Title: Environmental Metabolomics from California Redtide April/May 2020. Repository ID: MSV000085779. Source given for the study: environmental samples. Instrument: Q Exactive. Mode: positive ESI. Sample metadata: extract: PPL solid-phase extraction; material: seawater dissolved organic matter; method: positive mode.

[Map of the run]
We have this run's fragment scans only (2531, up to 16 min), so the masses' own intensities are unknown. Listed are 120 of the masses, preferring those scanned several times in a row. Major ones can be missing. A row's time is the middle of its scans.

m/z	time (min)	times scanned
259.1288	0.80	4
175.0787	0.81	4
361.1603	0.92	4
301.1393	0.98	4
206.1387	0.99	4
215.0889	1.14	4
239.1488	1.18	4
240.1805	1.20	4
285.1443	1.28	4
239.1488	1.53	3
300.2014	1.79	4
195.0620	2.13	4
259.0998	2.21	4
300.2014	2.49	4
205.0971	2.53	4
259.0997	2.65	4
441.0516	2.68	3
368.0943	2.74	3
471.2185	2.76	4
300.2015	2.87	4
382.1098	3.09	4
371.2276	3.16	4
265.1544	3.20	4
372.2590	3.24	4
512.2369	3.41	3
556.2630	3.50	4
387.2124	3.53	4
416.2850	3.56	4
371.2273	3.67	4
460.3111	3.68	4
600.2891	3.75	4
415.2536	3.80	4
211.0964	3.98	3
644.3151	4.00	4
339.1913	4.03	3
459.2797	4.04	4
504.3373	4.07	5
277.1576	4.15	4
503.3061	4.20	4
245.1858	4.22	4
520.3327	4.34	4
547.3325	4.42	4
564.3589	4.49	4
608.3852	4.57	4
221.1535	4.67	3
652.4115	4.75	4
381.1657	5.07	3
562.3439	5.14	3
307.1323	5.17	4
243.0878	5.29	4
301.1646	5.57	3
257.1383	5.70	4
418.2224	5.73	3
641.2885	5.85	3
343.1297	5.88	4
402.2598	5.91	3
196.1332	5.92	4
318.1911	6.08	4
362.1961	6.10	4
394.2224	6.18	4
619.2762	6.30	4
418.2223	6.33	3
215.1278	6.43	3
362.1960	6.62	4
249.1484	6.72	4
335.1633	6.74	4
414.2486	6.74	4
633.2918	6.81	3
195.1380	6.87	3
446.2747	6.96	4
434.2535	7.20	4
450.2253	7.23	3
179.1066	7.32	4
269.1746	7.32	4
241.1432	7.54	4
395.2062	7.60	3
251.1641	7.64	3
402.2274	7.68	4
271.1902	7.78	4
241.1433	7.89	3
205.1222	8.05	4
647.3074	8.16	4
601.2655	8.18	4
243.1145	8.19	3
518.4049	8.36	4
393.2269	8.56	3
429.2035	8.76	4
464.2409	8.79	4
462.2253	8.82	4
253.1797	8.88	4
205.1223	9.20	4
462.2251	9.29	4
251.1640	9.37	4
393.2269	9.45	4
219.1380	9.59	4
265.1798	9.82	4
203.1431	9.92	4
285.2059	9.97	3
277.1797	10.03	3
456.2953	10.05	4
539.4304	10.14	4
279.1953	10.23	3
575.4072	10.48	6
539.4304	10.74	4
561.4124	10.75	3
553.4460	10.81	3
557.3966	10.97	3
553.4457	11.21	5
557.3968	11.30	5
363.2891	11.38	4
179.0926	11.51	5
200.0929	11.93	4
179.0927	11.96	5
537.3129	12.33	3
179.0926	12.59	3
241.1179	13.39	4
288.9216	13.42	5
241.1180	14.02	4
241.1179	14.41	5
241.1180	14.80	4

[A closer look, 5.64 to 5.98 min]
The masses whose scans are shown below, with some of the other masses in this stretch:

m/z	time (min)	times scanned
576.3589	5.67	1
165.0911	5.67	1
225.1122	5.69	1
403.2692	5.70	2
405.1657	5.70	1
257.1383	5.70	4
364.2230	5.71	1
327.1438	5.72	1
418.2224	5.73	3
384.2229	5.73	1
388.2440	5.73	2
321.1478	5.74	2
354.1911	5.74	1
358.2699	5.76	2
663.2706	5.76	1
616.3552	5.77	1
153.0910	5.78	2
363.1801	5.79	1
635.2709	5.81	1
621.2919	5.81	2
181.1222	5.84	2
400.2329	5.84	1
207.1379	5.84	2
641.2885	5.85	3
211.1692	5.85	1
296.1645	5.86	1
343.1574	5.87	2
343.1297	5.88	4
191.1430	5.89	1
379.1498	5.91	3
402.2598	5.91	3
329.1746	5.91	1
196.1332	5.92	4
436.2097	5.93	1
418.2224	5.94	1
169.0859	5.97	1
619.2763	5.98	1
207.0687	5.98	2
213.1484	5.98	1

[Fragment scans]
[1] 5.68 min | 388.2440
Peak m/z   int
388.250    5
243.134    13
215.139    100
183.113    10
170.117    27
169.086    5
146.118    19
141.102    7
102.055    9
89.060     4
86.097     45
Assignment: Ion C18H34N3O6+, likely [M+H]+ of C18H33N3O6; structure open. Likely class: Polypeptides.
Peak formulas, by exact mass: 86.097: C5H12N+; 89.060: C4H9O2+; 102.055: C4H8NO2+; 141.102: C7H13N2O+; 146.118: C7H16NO2+; 169.086: C9H13O3+; 170.117: C9H16NO2+; 183.113: C9H15N2O2+; 215.139: C10H19N2O3+; 243.134: C11H19N2O4+

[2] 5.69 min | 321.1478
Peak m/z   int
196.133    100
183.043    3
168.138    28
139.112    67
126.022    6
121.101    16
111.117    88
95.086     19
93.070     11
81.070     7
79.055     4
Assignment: Best ion formula, uncertain: C13H25N2O5S+. Likely class: Carboxylic acids and derivatives.
Peak formulas, by exact mass: 81.070: C6H9+; 93.070: C7H9+; 95.086: C7H11+; 111.117: C8H15+; 126.022: C2H8NO3S+; 139.112: C9H15O+; 168.138: C10H18NO+; 196.133: C11H18NO2+
Structure candidates for C13H24N2O5S [M+H]+, most likely first: 14% CCCCCCC=CC(=O)NCC(=O)NCCS(=O)(=O)O (in silico); 86% not listed

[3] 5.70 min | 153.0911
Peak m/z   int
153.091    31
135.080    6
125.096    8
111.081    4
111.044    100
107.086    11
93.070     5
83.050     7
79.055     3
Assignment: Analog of 2-Methyl-5-(prop-1-en-2-yl)cyclohex-3-enone (C=C(C)C1C=CC(C)C(=O)C1); mass difference +1.9793, +O -CH2. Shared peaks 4, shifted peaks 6. That gives C9H12O2 ([M+H]+). Treat the relationship as a lead only.
Peak formulas, by exact mass: 83.050: C5H7O+; 93.070: C7H9+; 107.086: C8H11+; 111.044: C6H7O2+; 111.081: C7H11O+; 125.096: C8H13O+; 135.080: C9H11O+; 153.091: C9H13O2+ (precursor)

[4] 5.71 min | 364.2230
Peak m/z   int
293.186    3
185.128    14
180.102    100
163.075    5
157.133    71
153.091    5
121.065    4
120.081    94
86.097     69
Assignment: Ion C19H30N3O4+, likely [M+H]+ of C19H29N3O4; structure open.
Peak formulas, by exact mass: 86.097: C5H12N+; 120.081: C8H10N+; 153.091: C9H13O2+; 157.133: C8H17N2O+; 163.075: C10H11O2+; 180.102: C10H14NO2+; 185.128: C9H17N2O2+
Structure candidates for C19H29N3O4 [M+H]+, most likely first: 14% COC(=O)C(Cc1ccccc1)NC(=O)C(C)NC(=O)C(N)CC(C)C (in silico); 4% COC(=O)C(Cc1ccccc1)NC(=O)C(CC(C)C)NC(=O)C(C)N (in silico); 82% not listed

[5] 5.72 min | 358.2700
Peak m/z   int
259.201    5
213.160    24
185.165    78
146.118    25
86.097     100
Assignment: Ion C18H36N3O4+, likely [M+H]+ of C18H35N3O4; structure open. Likely class: Polypeptides.
Peak formulas, by exact mass: 86.097: C5H12N+; 146.118: C7H16NO2+; 185.165: C10H21N2O+; 213.160: C11H21N2O2+; 259.201: C13H27N2O3+

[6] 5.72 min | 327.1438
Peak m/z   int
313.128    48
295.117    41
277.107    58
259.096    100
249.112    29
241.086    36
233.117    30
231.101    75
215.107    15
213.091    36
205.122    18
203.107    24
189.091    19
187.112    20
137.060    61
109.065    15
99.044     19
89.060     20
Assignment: Neutral losses: CH4O to 295.117. Small ions: 109.065 C7H9O+, 99.044 C5H7O2+, 89.060 C4H9O2+. No confident formula. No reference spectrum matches.

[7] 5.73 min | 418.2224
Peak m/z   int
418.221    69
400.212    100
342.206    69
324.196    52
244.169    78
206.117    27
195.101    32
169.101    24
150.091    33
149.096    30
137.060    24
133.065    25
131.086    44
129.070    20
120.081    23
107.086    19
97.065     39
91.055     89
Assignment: Ion formula C23H32NO6+; adduct and structure open.
Peak formulas, by exact mass: 91.055: C7H7+; 97.065: C6H9O+; 107.086: C8H11+; 120.081: C8H10N+; 129.070: C10H9+; 131.086: C10H11+; 133.065: C9H9O+; 137.060: C8H9O2+; 149.096: C10H13O+; 150.091: C9H12NO+; 169.101: C13H13+; 195.101: C11H15O3+; 206.117: C12H16NO2+; 244.169: C16H22NO+; 324.196: C21H26NO2+; 342.206: C21H28NO3+; 400.212: C23H30NO5+; 418.221: C23H32NO6+ (precursor)

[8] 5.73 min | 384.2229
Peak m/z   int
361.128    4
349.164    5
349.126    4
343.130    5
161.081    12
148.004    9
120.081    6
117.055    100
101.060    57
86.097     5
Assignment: Ion C16H34NO9+, likely [M+NH4]+ of C16H30O9; structure open.
Peak formulas, by exact mass: 101.060: C5H9O2+; 117.055: C5H9O3+; 161.081: C7H13O4+
Structure candidates for C16H30O9 [M+NH4]+, most likely first: 10% CCOC(=O)CCOCCOCCOCCOCCOCC(=O)OC; 5% COC(=O)COCCOCCOCCOCCOCCOCC(C)=O (in silico); 85% not listed

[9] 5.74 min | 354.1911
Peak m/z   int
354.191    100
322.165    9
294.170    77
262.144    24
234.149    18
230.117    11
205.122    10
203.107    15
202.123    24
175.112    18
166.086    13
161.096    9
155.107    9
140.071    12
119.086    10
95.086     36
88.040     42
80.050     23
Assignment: Ion formula C18H28NO6+; adduct and structure open.
Peak formulas, by exact mass: 80.050: C5H6N+; 88.040: C3H6NO2+; 95.086: C7H11+; 119.086: C9H11+; 140.071: C7H10NO2+; 155.107: C9H15O2+; 161.096: C11H13O+; 166.086: C9H12NO2+; 175.112: C12H15O+; 202.123: C13H16NO+; 203.107: C13H15O2+; 205.122: C13H17O2+; 234.149: C14H20NO2+; 262.144: C15H20NO3+; 294.170: C16H24NO4+; 322.165: C17H24NO5+; 354.191: C18H28NO6+ (precursor)

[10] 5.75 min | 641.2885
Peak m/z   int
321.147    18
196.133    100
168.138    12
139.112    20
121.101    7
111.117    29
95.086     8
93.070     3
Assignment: Best ion formula, uncertain: C26H49N4O10S2+.
Peak formulas, by exact mass: 95.086: C7H11+; 111.117: C8H15+; 139.112: C9H15O+; 168.138: C10H18NO+; 196.133: C11H18NO2+
Structure candidates for C13H24N2O5S [2M+H]+, most likely first: 12% CCCCCCC=CC(=O)NCC(=O)NCCS(=O)(=O)O (in silico); 88% not listed

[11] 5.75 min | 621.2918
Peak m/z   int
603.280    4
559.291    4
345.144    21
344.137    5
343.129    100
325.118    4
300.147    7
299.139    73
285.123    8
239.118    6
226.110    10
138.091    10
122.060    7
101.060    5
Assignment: Ion C33H41N4O8+, likely [M+H]+ of C33H40N4O8; structure open. Likely class: Tetrapyrroles and derivatives.
Peak formulas, by exact mass: 101.060: C5H9O2+; 122.060: C7H8NO+; 138.091: C8H12NO+; 239.118: C15H15N2O+; 285.123: C16H17N2O3+; 299.139: C17H19N2O3+; 325.118: C18H17N2O4+; 343.129: C18H19N2O5+; 345.144: C18H21N2O5+; 559.291: C32H39N4O5+
Structure candidates for C33H40N4O8 [M+H]+, most likely first: 16% C=CC1=C(C)C(=O)NC1(O)Cc1[nH]c(Cc2[nH]c3c(c2C)C(=O)CC3=C2NC(C(=O)O)C(C)C2CCC(=O)O)c(CC)c1CO; 4% C=CC1=C(C)C(=O)NC1(O)Cc1[nH]c(Cc2[nH]c3c(c2C)C(=O)CC3=C2NC(CC(=O)O)C(C)C2CC(=O)O)c(CC)c1CO; 80% not listed

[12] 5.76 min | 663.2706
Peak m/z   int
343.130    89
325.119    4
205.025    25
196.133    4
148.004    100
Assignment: Ion C26H48N4NaO10S2+, likely [2M+Na]+ of C13H24N2O5S; structure open. Another ion of the same compound would help confirm this.

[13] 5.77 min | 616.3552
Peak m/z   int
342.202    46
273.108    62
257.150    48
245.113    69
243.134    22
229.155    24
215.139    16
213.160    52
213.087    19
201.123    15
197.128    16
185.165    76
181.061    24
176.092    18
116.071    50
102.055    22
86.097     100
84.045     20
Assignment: Small ions: 116.071 C5H10NO2+, 102.055 C4H8NO2+, 86.097 C5H12N+, 84.045 C4H6NO+. No confident formula. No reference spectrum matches.

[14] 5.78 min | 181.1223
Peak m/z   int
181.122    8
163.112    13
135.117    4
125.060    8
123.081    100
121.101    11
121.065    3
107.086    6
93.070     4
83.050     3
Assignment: Ion formula C11H17O2+; adduct and structure open.
Peak formulas, by exact mass: 107.086: C8H11+; 125.060: C7H9O2+; 163.112: C11H15O+; 181.122: C11H17O2+ (precursor)

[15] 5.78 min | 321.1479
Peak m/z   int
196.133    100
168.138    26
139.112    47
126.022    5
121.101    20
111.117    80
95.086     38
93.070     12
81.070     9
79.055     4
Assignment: Comes out with scan 12, and together they fit one molecule, C13H24N2O5S, as [2M+Na]+ there and [M+H]+ here. That would make the ion C13H25N2O5S+.
Peak formulas, by exact mass: 79.055: C6H7+; 81.070: C6H9+; 93.070: C7H9+; 95.086: C7H11+; 111.117: C8H15+; 126.022: C2H8NO3S+; 139.112: C9H15O+; 168.138: C10H18NO+; 196.133: C11H18NO2+
Structure candidates for C13H24N2O5S [M+H]+, most likely first: 14% CCCCCCC=CC(=O)NCC(=O)NCCS(=O)(=O)O (in silico); 86% not listed

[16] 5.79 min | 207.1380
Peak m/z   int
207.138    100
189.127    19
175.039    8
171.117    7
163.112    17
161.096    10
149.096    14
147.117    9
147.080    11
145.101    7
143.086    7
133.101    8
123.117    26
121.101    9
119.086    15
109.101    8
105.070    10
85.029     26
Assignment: Ion formula C13H19O2+; adduct and structure open.
Peak formulas, by exact mass: 85.029: C4H5O2+; 105.070: C8H9+; 109.101: C8H13+; 119.086: C9H11+; 123.117: C9H15+; 143.086: C11H11+; 147.080: C10H11O+; 147.117: C11H15+; 149.096: C10H13O+; 161.096: C11H13O+; 163.112: C11H15O+; 171.117: C13H15+; 189.127: C13H17O+; 207.138: C13H19O2+ (precursor)

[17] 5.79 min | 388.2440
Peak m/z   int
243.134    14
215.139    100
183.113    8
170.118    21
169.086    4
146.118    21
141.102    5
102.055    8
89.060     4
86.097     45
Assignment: Ion C18H34N3O6+, likely [M+H]+ of C18H33N3O6; structure open. Likely class: Polypeptides.
Peak formulas, by exact mass: 86.097: C5H12N+; 102.055: C4H8NO2+; 141.102: C7H13N2O+; 146.118: C7H16NO2+; 169.086: C9H13O3+; 170.118: C9H16NO2+; 183.113: C9H15N2O2+; 215.139: C10H19N2O3+; 243.134: C11H19N2O4+

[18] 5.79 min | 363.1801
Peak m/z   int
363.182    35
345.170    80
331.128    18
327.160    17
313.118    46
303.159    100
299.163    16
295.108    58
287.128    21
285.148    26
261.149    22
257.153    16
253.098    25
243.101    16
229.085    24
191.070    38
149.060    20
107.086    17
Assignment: Neutral losses: H2O to 345.170, 2 H2O to 327.160, C2H4O2 to 303.159. Small ions: 107.086 C8H11+. No confident formula. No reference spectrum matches.

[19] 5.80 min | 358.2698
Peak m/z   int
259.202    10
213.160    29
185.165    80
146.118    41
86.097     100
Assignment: Ion C18H36N3O4+, likely [M+H]+ of C18H35N3O4; structure open.
Peak formulas, by exact mass: 86.097: C5H12N+; 146.118: C7H16NO2+; 185.165: C10H21N2O+; 213.160: C11H21N2O2+; 259.202: C13H27N2O3+

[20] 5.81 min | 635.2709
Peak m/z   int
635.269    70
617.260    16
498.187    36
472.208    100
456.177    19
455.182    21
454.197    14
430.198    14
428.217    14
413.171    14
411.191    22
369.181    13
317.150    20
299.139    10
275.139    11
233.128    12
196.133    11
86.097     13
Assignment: Neutral losses: H2O to 617.260. Small ions: 86.097 C5H12N+. Formula candidates: C33H39N4O9+ 0.30. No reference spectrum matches.

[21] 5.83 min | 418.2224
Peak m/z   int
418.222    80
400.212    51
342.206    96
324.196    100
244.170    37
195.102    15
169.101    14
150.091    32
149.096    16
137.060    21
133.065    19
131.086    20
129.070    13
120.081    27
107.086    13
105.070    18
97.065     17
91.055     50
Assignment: Ion formula C23H32NO6+; adduct and structure open.
Peak formulas, by exact mass: 91.055: C7H7+; 97.065: C6H9O+; 105.070: C8H9+; 107.086: C8H11+; 120.081: C8H10N+; 129.070: C10H9+; 131.086: C10H11+; 133.065: C9H9O+; 137.060: C8H9O2+; 149.096: C10H13O+; 150.091: C9H12NO+; 169.101: C13H13+; 195.102: C11H15O3+; 244.170: C16H22NO+; 324.196: C21H26NO2+; 342.206: C21H28NO3+; 400.212: C23H30NO5+; 418.222: C23H32NO6+ (precursor)

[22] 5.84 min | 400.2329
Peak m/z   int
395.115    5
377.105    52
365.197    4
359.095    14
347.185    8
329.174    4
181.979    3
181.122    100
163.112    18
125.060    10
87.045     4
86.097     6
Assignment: Ion C20H34NO7+, likely [M+NH4]+ of C20H30O7; structure open. This scan alone may not settle the call.
Peak formulas, by exact mass: 125.060: C7H9O2+; 163.112: C11H15O+; 181.122: C11H17O2+; 347.185: C20H27O5+; 365.197: C20H29O6+

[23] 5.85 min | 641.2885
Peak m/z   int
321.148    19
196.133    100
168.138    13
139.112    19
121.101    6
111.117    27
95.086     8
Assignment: Elutes with scan 12, and together they fit one molecule, C13H24N2O5S, as [2M+Na]+ there and [2M+H]+ here. So this ion is probably C26H49N4O10S2+.
Peak formulas, by exact mass: 95.086: C7H11+; 111.117: C8H15+; 139.112: C9H15O+; 168.138: C10H18NO+; 196.133: C11H18NO2+
Structure candidates for C13H24N2O5S [2M+H]+, most likely first: 12% CCCCCCC=CC(=O)NCC(=O)NCCS(=O)(=O)O (in silico); 88% not listed

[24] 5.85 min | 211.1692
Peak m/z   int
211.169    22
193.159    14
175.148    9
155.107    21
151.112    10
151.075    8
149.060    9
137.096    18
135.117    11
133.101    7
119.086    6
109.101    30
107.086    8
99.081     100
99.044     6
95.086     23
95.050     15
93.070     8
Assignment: Ion formula C13H23O2+; adduct and structure open.
Peak formulas, by exact mass: 93.070: C7H9+; 95.050: C6H7O+; 95.086: C7H11+; 99.044: C5H7O2+; 99.081: C6H11O+; 107.086: C8H11+; 109.101: C8H13+; 135.117: C10H15+; 137.096: C9H13O+; 151.112: C10H15O+; 155.107: C9H15O2+; 175.148: C13H19+; 193.159: C13H21O+; 211.169: C13H23O2+ (precursor)

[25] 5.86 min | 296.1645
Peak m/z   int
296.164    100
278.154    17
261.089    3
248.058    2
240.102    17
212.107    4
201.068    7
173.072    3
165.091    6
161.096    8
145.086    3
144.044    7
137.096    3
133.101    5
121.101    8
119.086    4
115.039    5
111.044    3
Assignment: Ion C19H22NO2+, likely [M+H]+ of C19H21NO2; structure open.
Peak formulas, by exact mass: 111.044: C6H7O2+; 119.086: C9H11+; 137.096: C9H13O+; 144.044: C9H6NO+; 161.096: C11H13O+; 165.091: C10H13O2+; 212.107: C14H14NO+; 240.102: C15H14NO2+; 278.154: C19H20NO+; 296.164: C19H22NO2+ (precursor)

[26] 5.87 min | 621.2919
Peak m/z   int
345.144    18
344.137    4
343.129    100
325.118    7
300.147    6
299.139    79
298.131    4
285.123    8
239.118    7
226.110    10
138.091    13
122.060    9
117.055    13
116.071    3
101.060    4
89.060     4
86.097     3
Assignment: Ion C33H41N4O8+, likely [M+H]+ of C33H40N4O8; structure open. Likely class: Tetrapyrroles and derivatives.
Peak formulas, by exact mass: 101.060: C5H9O2+; 117.055: C5H9O3+; 122.060: C7H8NO+; 138.091: C8H12NO+; 239.118: C15H15N2O+; 285.123: C16H17N2O3+; 299.139: C17H19N2O3+; 325.118: C18H17N2O4+; 343.129: C18H19N2O5+; 345.144: C18H21N2O5+
Structure candidates for C33H40N4O8 [M+H]+, most likely first: 16% C=CC1=C(C)C(=O)NC1(O)Cc1[nH]c(Cc2[nH]c3c(c2C)C(=O)CC3=C2NC(C(=O)O)C(C)C2CCC(=O)O)c(CC)c1CO; 4% C=CC1=C(C)C(=O)NC1(O)Cc1[nH]c(Cc2[nH]c3c(c2C)C(=O)CC3=C2NC(CC(=O)O)C(C)C2CC(=O)O)c(CC)c1CO; 80% not listed

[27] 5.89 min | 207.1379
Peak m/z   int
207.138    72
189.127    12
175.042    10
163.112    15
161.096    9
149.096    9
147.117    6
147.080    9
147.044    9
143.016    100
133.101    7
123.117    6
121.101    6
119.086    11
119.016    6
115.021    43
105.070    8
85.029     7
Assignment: Ion formula C13H19O2+; adduct and structure open. Much of the strong signal is not assigned to this ion.

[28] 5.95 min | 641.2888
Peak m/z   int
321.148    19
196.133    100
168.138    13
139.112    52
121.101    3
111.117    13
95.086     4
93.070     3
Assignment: Appears at about the same time as scan 12, and together they fit one molecule, C13H24N2O5S, as [2M+Na]+ there and [2M+H]+ here. That would make the ion C26H49N4O10S2+.
Peak formulas, by exact mass: 95.086: C7H11+; 111.117: C8H15+; 139.112: C9H15O+; 168.138: C10H18NO+; 196.133: C11H18NO2+
Structure candidates for C13H24N2O5S [2M+H]+, most likely first: 12% CCCCCCC=CC(=O)NCC(=O)NCCS(=O)(=O)O (in silico); 88% not listed

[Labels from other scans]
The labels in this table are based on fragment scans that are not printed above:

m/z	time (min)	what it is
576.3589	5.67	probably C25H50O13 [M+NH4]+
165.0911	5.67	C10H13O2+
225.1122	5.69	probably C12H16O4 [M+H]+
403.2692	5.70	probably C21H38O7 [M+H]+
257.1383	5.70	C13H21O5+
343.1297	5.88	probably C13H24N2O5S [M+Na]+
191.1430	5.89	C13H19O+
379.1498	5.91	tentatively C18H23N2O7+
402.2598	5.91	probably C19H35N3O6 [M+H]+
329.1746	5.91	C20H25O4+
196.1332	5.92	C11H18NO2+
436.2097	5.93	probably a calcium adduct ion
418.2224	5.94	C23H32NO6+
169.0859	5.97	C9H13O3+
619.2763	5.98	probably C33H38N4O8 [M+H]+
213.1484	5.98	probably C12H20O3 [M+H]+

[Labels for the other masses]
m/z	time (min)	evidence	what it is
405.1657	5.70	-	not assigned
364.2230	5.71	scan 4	probably C19H29N3O4 [M+H]+
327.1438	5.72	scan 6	not assigned
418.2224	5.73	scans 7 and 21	C23H32NO6+
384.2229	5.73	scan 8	probably C16H30O9 [M+NH4]+
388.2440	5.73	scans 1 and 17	probably C18H33N3O6 [M+H]+
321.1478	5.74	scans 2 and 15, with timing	probably [M+H]+ of the molecule that gives 663.2706 (C13H24N2O5S)
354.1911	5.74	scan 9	C18H28NO6+
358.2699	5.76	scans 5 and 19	probably C18H35N3O4 [M+H]+
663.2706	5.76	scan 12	probably C13H24N2O5S [2M+Na]+
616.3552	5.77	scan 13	not assigned
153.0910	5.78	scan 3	probably C9H12O2 [M+H]+
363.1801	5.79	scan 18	not assigned
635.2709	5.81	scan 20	not assigned
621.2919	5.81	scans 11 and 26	probably C33H40N4O8 [M+H]+
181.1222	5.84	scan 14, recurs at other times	C11H17O2+ (perhaps background, or a peak's tail)
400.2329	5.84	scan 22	probably C20H30O7 [M+NH4]+
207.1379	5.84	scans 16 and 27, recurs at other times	C13H19O2+ (perhaps background, or a peak's tail)
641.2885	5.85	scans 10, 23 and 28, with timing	probably [2M+H]+ of the molecule that gives 663.2706 (C13H24N2O5S)
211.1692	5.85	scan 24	C13H23O2+
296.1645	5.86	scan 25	probably C19H21NO2 [M+H]+
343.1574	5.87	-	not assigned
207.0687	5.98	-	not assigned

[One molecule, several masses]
- At 5.76 min, 3 masses probably come from one molecule, C13H24N2O5S: 663.2706 [2M+Na]+, 321.1478 [M+H]+ and 641.2885 [2M+H]+.